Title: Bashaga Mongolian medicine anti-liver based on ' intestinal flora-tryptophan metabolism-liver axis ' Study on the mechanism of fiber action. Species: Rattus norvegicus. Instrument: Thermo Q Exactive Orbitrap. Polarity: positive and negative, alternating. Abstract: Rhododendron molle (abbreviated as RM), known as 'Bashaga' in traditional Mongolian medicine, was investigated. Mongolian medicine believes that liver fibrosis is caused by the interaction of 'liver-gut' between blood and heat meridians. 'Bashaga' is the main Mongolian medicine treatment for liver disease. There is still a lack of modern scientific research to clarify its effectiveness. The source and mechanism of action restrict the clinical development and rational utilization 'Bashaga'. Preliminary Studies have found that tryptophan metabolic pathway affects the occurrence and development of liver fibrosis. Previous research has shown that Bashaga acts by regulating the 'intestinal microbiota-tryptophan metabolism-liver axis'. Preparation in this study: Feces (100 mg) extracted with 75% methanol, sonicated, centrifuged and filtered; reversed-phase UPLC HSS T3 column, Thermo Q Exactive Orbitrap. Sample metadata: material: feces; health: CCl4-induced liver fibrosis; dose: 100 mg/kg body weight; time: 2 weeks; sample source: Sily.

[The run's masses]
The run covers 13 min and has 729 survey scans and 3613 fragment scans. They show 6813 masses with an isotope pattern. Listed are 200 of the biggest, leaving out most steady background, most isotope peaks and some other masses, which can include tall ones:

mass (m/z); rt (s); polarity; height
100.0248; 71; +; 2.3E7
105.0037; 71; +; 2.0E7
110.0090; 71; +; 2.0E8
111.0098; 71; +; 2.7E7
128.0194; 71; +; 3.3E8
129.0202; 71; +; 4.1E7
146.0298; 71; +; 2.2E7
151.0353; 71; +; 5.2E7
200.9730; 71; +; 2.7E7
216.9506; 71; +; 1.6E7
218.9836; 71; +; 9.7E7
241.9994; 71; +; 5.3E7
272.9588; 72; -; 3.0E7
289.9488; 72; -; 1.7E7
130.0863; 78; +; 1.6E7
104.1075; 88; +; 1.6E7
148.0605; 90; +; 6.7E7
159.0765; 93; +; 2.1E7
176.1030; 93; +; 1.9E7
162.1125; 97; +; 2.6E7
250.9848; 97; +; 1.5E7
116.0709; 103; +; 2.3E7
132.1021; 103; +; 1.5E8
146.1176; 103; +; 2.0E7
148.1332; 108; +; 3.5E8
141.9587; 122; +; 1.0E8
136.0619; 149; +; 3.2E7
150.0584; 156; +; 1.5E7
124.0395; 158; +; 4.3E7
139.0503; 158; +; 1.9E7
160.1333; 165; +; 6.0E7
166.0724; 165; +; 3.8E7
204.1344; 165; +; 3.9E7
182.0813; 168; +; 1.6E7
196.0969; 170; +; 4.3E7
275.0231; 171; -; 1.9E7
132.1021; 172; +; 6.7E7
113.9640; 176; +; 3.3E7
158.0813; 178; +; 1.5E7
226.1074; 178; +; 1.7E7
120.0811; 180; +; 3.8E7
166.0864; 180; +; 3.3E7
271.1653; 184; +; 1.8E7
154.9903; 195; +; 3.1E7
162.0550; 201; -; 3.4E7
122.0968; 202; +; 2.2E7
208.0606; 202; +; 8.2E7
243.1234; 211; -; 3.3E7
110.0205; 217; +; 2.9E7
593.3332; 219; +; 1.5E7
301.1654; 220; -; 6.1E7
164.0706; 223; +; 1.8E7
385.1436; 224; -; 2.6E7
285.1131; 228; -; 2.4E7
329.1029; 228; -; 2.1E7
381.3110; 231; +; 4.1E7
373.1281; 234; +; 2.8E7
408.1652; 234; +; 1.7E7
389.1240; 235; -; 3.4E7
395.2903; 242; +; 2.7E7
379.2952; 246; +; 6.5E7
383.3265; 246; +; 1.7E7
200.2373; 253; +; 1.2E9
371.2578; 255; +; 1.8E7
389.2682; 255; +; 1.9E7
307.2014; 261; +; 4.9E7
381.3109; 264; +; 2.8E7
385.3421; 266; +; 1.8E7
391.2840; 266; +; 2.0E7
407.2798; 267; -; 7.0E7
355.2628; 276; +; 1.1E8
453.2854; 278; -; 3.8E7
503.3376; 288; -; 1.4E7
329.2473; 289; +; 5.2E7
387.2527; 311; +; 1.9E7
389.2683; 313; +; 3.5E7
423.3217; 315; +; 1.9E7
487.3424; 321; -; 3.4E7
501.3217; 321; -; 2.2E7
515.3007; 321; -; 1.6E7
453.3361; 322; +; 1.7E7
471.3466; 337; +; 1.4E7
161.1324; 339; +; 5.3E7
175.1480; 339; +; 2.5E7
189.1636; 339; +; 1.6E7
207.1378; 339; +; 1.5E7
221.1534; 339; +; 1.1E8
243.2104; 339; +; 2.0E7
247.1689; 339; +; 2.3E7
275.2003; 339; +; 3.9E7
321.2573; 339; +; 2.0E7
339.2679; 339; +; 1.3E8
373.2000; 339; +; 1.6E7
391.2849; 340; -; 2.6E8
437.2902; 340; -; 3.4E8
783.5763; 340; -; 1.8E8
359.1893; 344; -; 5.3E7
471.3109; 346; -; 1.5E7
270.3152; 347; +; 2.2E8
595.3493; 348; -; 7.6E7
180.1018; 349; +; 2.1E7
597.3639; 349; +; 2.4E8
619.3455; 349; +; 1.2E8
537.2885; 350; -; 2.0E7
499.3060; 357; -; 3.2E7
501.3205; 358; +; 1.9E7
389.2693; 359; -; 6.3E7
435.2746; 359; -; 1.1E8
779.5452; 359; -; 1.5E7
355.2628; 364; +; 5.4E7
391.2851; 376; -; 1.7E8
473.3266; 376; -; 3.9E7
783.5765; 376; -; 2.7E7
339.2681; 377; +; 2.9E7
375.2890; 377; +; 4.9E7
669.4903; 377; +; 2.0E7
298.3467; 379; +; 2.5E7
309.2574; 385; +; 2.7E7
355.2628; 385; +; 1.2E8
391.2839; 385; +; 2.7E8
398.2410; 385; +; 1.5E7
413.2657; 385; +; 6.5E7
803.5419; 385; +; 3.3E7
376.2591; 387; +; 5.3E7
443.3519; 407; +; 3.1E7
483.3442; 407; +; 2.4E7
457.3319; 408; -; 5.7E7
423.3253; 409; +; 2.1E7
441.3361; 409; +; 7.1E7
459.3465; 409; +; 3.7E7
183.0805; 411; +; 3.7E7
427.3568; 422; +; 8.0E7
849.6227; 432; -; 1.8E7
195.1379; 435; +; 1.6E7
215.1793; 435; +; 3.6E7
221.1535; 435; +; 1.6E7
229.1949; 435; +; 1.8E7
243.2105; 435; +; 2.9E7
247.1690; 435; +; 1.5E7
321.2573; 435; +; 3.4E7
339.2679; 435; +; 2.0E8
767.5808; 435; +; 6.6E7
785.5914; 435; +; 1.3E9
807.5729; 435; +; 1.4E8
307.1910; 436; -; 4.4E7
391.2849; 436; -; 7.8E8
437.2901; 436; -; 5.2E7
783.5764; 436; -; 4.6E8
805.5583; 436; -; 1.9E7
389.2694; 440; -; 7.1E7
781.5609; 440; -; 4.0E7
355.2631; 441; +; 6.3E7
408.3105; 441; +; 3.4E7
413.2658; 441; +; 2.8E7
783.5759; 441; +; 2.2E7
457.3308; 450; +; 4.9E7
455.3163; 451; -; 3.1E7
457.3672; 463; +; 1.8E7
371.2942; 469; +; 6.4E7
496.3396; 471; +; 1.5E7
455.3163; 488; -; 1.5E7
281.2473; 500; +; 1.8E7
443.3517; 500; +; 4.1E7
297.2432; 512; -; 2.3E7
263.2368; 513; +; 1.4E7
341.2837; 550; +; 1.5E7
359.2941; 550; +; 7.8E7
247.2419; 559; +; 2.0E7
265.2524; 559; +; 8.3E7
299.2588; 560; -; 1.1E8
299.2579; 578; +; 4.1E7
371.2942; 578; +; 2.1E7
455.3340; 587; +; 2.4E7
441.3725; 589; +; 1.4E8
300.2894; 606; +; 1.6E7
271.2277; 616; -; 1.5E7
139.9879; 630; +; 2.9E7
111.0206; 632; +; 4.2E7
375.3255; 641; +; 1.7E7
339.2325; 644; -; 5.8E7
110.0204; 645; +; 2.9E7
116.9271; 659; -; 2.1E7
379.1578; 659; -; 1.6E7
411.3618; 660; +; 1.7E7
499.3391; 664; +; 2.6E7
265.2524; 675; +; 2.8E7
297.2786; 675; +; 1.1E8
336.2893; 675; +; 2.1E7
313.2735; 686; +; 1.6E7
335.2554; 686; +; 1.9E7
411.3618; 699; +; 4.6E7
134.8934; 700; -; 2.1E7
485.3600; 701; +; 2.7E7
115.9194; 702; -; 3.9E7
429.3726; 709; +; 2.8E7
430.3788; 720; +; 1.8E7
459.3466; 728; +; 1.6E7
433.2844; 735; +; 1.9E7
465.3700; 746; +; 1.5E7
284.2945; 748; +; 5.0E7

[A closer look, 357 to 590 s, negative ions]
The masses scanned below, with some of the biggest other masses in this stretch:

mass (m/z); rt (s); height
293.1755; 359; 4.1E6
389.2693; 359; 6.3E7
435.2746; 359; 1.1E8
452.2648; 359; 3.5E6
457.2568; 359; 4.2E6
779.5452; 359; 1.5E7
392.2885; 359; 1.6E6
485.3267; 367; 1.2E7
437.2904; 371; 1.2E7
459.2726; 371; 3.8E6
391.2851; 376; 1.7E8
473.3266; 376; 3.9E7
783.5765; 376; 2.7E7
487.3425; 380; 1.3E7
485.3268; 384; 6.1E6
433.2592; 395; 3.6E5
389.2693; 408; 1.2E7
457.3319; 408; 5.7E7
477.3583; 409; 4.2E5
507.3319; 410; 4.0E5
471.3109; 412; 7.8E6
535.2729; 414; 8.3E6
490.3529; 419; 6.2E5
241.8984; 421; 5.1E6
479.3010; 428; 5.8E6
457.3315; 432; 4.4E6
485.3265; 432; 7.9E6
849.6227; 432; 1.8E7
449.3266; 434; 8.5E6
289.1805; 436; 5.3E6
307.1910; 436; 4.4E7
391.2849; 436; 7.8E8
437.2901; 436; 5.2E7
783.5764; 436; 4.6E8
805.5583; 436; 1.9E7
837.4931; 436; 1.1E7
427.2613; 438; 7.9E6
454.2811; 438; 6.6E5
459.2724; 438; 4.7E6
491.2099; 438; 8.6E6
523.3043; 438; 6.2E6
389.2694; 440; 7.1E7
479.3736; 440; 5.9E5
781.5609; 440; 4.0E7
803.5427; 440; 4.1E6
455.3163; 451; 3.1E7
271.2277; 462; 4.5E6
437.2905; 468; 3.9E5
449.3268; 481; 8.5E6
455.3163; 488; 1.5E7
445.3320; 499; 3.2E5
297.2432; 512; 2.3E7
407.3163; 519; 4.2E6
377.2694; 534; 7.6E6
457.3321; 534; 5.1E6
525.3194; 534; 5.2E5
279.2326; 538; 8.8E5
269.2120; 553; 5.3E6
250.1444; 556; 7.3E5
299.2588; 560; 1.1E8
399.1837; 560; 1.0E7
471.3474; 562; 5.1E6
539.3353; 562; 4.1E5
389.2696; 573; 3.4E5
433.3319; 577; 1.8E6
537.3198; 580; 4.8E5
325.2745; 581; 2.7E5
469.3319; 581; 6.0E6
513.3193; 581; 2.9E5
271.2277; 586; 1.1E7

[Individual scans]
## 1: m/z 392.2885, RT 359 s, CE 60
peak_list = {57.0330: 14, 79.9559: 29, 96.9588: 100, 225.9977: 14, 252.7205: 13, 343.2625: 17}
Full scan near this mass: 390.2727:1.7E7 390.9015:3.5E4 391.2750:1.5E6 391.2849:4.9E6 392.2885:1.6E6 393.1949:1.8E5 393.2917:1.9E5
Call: Ion formula probably C24H39O4-. What was isolated is the M+1 isotope of that ion.

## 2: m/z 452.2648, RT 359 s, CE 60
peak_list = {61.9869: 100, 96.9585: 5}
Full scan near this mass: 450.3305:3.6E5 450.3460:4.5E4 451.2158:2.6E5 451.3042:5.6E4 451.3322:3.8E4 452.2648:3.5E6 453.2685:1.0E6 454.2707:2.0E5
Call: Ion formula probably C24H38NO7-.

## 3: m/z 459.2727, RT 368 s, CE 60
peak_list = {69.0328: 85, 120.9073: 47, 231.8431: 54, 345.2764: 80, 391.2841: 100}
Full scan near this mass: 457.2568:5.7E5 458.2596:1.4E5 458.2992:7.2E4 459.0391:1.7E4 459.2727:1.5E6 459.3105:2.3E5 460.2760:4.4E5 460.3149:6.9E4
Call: Composition C25H40NaO6-; not identified further. Another ion of the same compound would help confirm this.
Annotated peaks: 69.0328 C2H6NaO-

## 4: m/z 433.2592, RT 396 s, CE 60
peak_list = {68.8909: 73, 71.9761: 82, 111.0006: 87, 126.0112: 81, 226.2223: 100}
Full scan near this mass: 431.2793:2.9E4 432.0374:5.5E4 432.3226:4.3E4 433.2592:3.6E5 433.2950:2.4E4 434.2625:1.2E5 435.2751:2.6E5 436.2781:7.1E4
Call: Ion formula probably C25H37O6-. Much of the strong signal is not assigned to this ion.

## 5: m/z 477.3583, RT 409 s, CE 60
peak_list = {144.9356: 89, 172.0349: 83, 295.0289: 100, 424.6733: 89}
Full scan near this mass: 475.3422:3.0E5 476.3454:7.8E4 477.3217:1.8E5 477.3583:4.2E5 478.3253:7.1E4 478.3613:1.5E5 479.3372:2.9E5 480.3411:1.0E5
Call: Ion formula probably C29H49O5-. Much of the strong signal is not assigned to this ion.

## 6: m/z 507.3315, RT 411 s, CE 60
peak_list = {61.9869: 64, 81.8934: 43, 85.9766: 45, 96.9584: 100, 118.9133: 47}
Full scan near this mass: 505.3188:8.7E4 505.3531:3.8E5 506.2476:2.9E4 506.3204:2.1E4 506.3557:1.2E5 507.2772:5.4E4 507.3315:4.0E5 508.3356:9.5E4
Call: Ion formula probably C29H47O7-. Another ion of the same compound would help confirm this. Much of the strong signal is not assigned to this ion.

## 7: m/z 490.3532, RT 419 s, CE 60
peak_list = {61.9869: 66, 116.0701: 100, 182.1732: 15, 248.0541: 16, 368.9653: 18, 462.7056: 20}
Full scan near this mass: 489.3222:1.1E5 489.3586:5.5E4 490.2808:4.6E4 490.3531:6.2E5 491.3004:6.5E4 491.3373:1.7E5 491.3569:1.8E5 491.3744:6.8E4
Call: Ion formula probably C29H48NO5-.

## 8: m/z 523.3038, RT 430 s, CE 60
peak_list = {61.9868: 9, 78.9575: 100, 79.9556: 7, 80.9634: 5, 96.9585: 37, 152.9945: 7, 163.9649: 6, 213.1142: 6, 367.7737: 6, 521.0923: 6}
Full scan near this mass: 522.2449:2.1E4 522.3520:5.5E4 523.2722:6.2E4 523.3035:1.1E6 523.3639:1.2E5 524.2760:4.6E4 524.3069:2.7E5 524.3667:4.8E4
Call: Ion formula probably C25H48O9P-. A better scan would help confirm this. Much of the strong signal is not assigned to this ion.

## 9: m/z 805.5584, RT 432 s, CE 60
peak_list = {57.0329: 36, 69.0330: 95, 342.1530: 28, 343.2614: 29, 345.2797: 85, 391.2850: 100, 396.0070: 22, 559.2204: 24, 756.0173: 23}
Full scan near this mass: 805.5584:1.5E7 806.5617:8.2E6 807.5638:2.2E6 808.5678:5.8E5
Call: Composition C48H78NaO8-; not identified further. Another ion of the same compound would help confirm this.
Annotated peaks: 69.0330 C2H6NaO-; 345.2797 C21H38NaO2-; 391.2850 C22H40NaO4-

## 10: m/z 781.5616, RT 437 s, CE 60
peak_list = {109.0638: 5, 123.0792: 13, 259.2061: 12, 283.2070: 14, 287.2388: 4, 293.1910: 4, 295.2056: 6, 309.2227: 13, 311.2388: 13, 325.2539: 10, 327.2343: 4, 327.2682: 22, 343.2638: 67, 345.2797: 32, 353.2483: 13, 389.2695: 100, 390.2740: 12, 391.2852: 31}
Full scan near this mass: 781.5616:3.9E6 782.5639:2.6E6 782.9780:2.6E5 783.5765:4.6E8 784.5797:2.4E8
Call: Ion formula probably C48H77O8-.

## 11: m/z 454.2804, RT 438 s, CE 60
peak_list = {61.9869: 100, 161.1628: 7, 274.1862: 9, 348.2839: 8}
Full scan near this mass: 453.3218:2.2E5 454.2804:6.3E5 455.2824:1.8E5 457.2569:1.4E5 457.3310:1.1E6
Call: Ion formula probably C24H40NO7-.

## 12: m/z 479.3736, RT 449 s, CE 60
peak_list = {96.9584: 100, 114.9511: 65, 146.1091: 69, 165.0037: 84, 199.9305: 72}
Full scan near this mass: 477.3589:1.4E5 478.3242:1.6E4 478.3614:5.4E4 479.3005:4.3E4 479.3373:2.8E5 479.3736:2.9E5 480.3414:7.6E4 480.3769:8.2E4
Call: Ion formula probably C29H51O5-. Much of the strong signal is not assigned to this ion. The spectrum may be mixed.

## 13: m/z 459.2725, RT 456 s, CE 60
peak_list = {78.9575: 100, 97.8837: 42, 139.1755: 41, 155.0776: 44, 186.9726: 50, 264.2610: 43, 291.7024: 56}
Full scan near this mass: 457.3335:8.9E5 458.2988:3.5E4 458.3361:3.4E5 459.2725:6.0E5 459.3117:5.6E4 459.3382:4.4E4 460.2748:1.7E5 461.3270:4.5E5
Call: Ion formula probably C25H40NaO6-. Another ion of the same compound would help confirm this. Much of the strong signal is not assigned to this ion.

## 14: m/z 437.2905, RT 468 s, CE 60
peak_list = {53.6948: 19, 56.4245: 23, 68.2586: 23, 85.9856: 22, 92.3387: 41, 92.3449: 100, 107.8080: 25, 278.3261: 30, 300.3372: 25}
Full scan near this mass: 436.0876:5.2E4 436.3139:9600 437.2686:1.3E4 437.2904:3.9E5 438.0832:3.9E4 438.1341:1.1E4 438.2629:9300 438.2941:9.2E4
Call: Ion formula probably C25H41O6-. Much of the strong signal is not assigned to this ion.

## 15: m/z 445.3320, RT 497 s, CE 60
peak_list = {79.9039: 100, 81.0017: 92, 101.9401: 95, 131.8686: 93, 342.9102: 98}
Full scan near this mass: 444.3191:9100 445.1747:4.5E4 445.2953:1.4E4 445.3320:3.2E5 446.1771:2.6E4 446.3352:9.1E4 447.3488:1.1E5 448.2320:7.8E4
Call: Ion formula probably C28H45O4-. Much of the strong signal is not assigned to this ion.

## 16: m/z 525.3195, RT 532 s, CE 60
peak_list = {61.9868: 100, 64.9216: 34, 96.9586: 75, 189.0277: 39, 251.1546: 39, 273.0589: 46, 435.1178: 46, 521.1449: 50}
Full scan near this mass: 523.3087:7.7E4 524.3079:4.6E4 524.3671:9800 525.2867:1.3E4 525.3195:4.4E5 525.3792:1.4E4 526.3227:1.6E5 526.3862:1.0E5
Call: Ion formula probably C30H46NaO6-. Another ion of the same compound would help confirm this. Much of the strong signal is not assigned to this ion.

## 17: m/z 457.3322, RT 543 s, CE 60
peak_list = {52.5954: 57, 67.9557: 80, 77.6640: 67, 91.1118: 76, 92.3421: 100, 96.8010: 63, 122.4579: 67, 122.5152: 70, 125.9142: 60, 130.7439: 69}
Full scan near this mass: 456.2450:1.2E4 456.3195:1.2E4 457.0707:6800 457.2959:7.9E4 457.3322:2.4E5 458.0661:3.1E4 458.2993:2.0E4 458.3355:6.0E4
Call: Ion formula probably C29H45O4-. Much of the strong signal is not assigned to this ion.

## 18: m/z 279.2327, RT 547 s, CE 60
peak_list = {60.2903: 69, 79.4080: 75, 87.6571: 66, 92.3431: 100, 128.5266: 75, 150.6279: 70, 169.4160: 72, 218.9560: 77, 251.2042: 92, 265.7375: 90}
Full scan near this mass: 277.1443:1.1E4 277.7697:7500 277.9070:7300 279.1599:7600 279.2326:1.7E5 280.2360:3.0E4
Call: Ion formula probably C18H31O2-. Much of the strong signal is not assigned to this ion.

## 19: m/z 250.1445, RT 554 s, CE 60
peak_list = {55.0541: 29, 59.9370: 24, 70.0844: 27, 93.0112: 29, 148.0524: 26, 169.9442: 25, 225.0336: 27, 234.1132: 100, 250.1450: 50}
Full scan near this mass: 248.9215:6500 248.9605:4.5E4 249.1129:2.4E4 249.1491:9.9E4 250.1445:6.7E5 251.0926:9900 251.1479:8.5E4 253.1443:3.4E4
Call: Ion formula probably C14H20NO3-.

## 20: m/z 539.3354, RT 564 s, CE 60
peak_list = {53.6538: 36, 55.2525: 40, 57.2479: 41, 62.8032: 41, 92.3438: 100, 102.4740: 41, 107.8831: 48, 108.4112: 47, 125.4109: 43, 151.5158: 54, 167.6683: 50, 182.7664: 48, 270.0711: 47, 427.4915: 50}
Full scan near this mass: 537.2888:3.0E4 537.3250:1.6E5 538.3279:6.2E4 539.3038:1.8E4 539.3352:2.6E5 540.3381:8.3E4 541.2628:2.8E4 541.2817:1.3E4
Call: Ion formula probably C31H48NaO6-. Another ion of the same compound would help confirm this. Much of the strong signal is not assigned to this ion.

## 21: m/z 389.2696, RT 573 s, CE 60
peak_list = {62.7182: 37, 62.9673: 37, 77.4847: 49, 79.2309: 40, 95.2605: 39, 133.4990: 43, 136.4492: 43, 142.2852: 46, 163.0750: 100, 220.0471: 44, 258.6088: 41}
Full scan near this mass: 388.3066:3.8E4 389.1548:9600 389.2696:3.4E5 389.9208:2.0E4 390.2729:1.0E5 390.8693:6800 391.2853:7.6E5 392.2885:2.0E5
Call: Ion formula probably C24H37O4-. Much of the strong signal is not assigned to this ion.

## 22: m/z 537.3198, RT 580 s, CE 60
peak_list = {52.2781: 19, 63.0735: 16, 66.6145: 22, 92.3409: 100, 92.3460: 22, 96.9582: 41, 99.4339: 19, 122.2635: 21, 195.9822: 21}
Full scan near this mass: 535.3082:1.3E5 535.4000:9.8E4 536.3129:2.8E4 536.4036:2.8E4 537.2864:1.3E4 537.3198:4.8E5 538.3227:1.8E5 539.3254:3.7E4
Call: Ion formula probably C31H46NaO6-. Another ion of the same compound would help confirm this. Much of the strong signal is not assigned to this ion.

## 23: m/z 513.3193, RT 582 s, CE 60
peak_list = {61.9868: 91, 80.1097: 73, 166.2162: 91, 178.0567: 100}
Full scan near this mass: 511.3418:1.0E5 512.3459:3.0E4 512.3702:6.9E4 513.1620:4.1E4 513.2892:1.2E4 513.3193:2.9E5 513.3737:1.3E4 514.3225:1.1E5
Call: Ion formula probably C29H46NaO6-. Another ion of the same compound would help confirm this. Much of the strong signal is not assigned to this ion.

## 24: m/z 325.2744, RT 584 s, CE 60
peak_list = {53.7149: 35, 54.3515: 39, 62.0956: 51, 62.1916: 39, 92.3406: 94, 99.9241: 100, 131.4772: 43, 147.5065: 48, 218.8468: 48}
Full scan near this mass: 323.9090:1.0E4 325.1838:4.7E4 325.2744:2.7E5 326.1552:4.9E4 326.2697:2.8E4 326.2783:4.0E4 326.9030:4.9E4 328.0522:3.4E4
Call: Ion formula probably C20H37O3-. A better scan would help confirm this. Much of the strong signal is not assigned to this ion.

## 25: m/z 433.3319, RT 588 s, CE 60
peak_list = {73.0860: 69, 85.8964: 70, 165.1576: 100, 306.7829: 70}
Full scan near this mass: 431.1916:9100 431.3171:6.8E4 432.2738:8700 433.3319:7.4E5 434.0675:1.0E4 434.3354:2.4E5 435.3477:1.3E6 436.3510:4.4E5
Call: Ion formula probably C27H45O4-. A better scan would help confirm this. Much of the strong signal is not assigned to this ion.

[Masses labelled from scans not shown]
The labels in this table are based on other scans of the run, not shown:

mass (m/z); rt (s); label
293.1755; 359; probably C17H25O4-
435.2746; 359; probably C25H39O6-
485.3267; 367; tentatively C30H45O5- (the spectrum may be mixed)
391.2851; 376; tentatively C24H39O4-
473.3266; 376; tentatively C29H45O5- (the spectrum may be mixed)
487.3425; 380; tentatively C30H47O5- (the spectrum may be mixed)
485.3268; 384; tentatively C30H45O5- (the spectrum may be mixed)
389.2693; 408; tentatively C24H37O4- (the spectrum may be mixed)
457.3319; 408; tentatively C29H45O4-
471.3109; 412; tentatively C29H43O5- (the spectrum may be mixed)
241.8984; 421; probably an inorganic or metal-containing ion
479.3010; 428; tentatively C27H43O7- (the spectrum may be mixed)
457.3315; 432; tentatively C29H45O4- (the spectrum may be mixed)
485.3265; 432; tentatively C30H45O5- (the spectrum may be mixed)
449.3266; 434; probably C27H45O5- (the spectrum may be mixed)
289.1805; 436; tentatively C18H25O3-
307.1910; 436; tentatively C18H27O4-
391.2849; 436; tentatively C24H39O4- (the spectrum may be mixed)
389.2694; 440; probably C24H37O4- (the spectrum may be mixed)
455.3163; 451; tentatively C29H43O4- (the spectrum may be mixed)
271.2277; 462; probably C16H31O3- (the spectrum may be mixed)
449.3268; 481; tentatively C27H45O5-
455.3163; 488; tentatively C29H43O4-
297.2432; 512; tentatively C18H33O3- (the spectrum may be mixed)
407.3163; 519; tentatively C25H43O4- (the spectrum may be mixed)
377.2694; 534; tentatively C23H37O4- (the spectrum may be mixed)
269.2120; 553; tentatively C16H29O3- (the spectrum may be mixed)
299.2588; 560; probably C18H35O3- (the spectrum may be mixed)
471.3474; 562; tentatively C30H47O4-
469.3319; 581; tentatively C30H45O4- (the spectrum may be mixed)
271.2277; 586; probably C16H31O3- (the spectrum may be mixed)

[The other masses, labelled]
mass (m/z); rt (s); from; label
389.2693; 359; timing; probably [M-H]- of the molecule that gives 435.2746 (C24H38O4)
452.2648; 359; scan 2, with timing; probably [M+NO3]- of the molecule that gives 435.2746 (C24H38O4)
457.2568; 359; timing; probably [M-H+HCOONa]- of the molecule that gives 435.2746 (C24H38O4)
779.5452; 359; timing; probably [2M-H]- of the molecule that gives 435.2746 (C24H38O4)
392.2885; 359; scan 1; perhaps an isotope peak of C24H39O4-
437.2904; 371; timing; probably [M+HCOO]- of the molecule that gives 391.2851 (tentatively C24H40O4)
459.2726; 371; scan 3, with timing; probably [M-H+HCOONa]- of the molecule that gives 391.2851 (tentatively C24H40O4)
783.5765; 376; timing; probably [2M-H]- of the molecule that gives 391.2851 (tentatively C24H40O4)
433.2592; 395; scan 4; tentatively C25H37O6- (the spectrum may be mixed)
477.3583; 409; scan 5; tentatively C29H49O5- (the spectrum may be mixed)
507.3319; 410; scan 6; tentatively C29H47O7- (the spectrum may be mixed)
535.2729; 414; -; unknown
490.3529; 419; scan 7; tentatively C29H48NO5-
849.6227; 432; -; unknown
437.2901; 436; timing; probably [M+HCOO]- of the molecule that gives 391.2849 (tentatively C24H40O4)
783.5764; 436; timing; probably [2M-H]- of the molecule that gives 391.2849 (tentatively C24H40O4)
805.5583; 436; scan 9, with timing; probably [2M+Na-2H]- of the molecule that gives 391.2849 (tentatively C24H40O4)
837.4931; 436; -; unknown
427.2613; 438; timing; probably [M+Cl]- of the molecule that gives 391.2849 (tentatively C24H40O4)
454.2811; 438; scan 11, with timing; probably [M+NO3]- of the molecule that gives 391.2849 (tentatively C24H40O4)
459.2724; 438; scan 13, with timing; probably [M-H+HCOONa]- of the molecule that gives 391.2849 (tentatively C24H40O4)
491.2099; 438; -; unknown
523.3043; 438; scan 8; tentatively C25H48O9P- (the spectrum may be mixed)
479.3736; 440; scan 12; tentatively C29H51O5- (the spectrum may be mixed)
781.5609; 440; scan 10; tentatively C48H77O8-
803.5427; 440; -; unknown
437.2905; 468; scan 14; tentatively C25H41O6- (the spectrum may be mixed)
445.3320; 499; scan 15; tentatively C28H45O4- (the spectrum may be mixed)
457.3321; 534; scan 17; tentatively C29H45O4- (the spectrum may be mixed)
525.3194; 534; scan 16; tentatively C30H46NaO6- (the spectrum may be mixed)
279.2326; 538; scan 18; tentatively C18H31O2- (the spectrum may be mixed)
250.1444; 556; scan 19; tentatively C14H20NO3-
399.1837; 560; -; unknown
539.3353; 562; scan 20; tentatively C31H48NaO6- (the spectrum may be mixed)
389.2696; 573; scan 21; tentatively C24H37O4- (the spectrum may be mixed)
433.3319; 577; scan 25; tentatively C27H45O4- (the spectrum may be mixed)
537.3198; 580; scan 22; tentatively C31H46NaO6- (the spectrum may be mixed)
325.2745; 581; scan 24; tentatively C20H37O3- (the spectrum may be mixed)
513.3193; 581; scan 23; tentatively C29H46NaO6- (the spectrum may be mixed)

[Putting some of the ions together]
- At 359 s, 5 masses probably come from one molecule, C24H38O4: 435.2746 [M+HCOO]-, 389.2693 [M-H]-, 452.2648 [M+NO3]-, 457.2568 [M-H+HCOONa]- and 779.5452 [2M-H]-.
- At 376 s, 4 masses probably come from one molecule, C24H40O4: 391.2851 [M-H]-, 437.2904 [M+HCOO]-, 459.2726 [M-H+HCOONa]- and 783.5765 [2M-H]-.
- At 436 s, 7 masses probably come from one molecule, C24H40O4: 391.2849 [M-H]-, 437.2901 [M+HCOO]-, 427.2613 [M+Cl]-, 454.2811 [M+NO3]-, 459.2724 [M-H+HCOONa]-, 783.5764 [2M-H]- and 805.5583 [2M+Na-2H]-.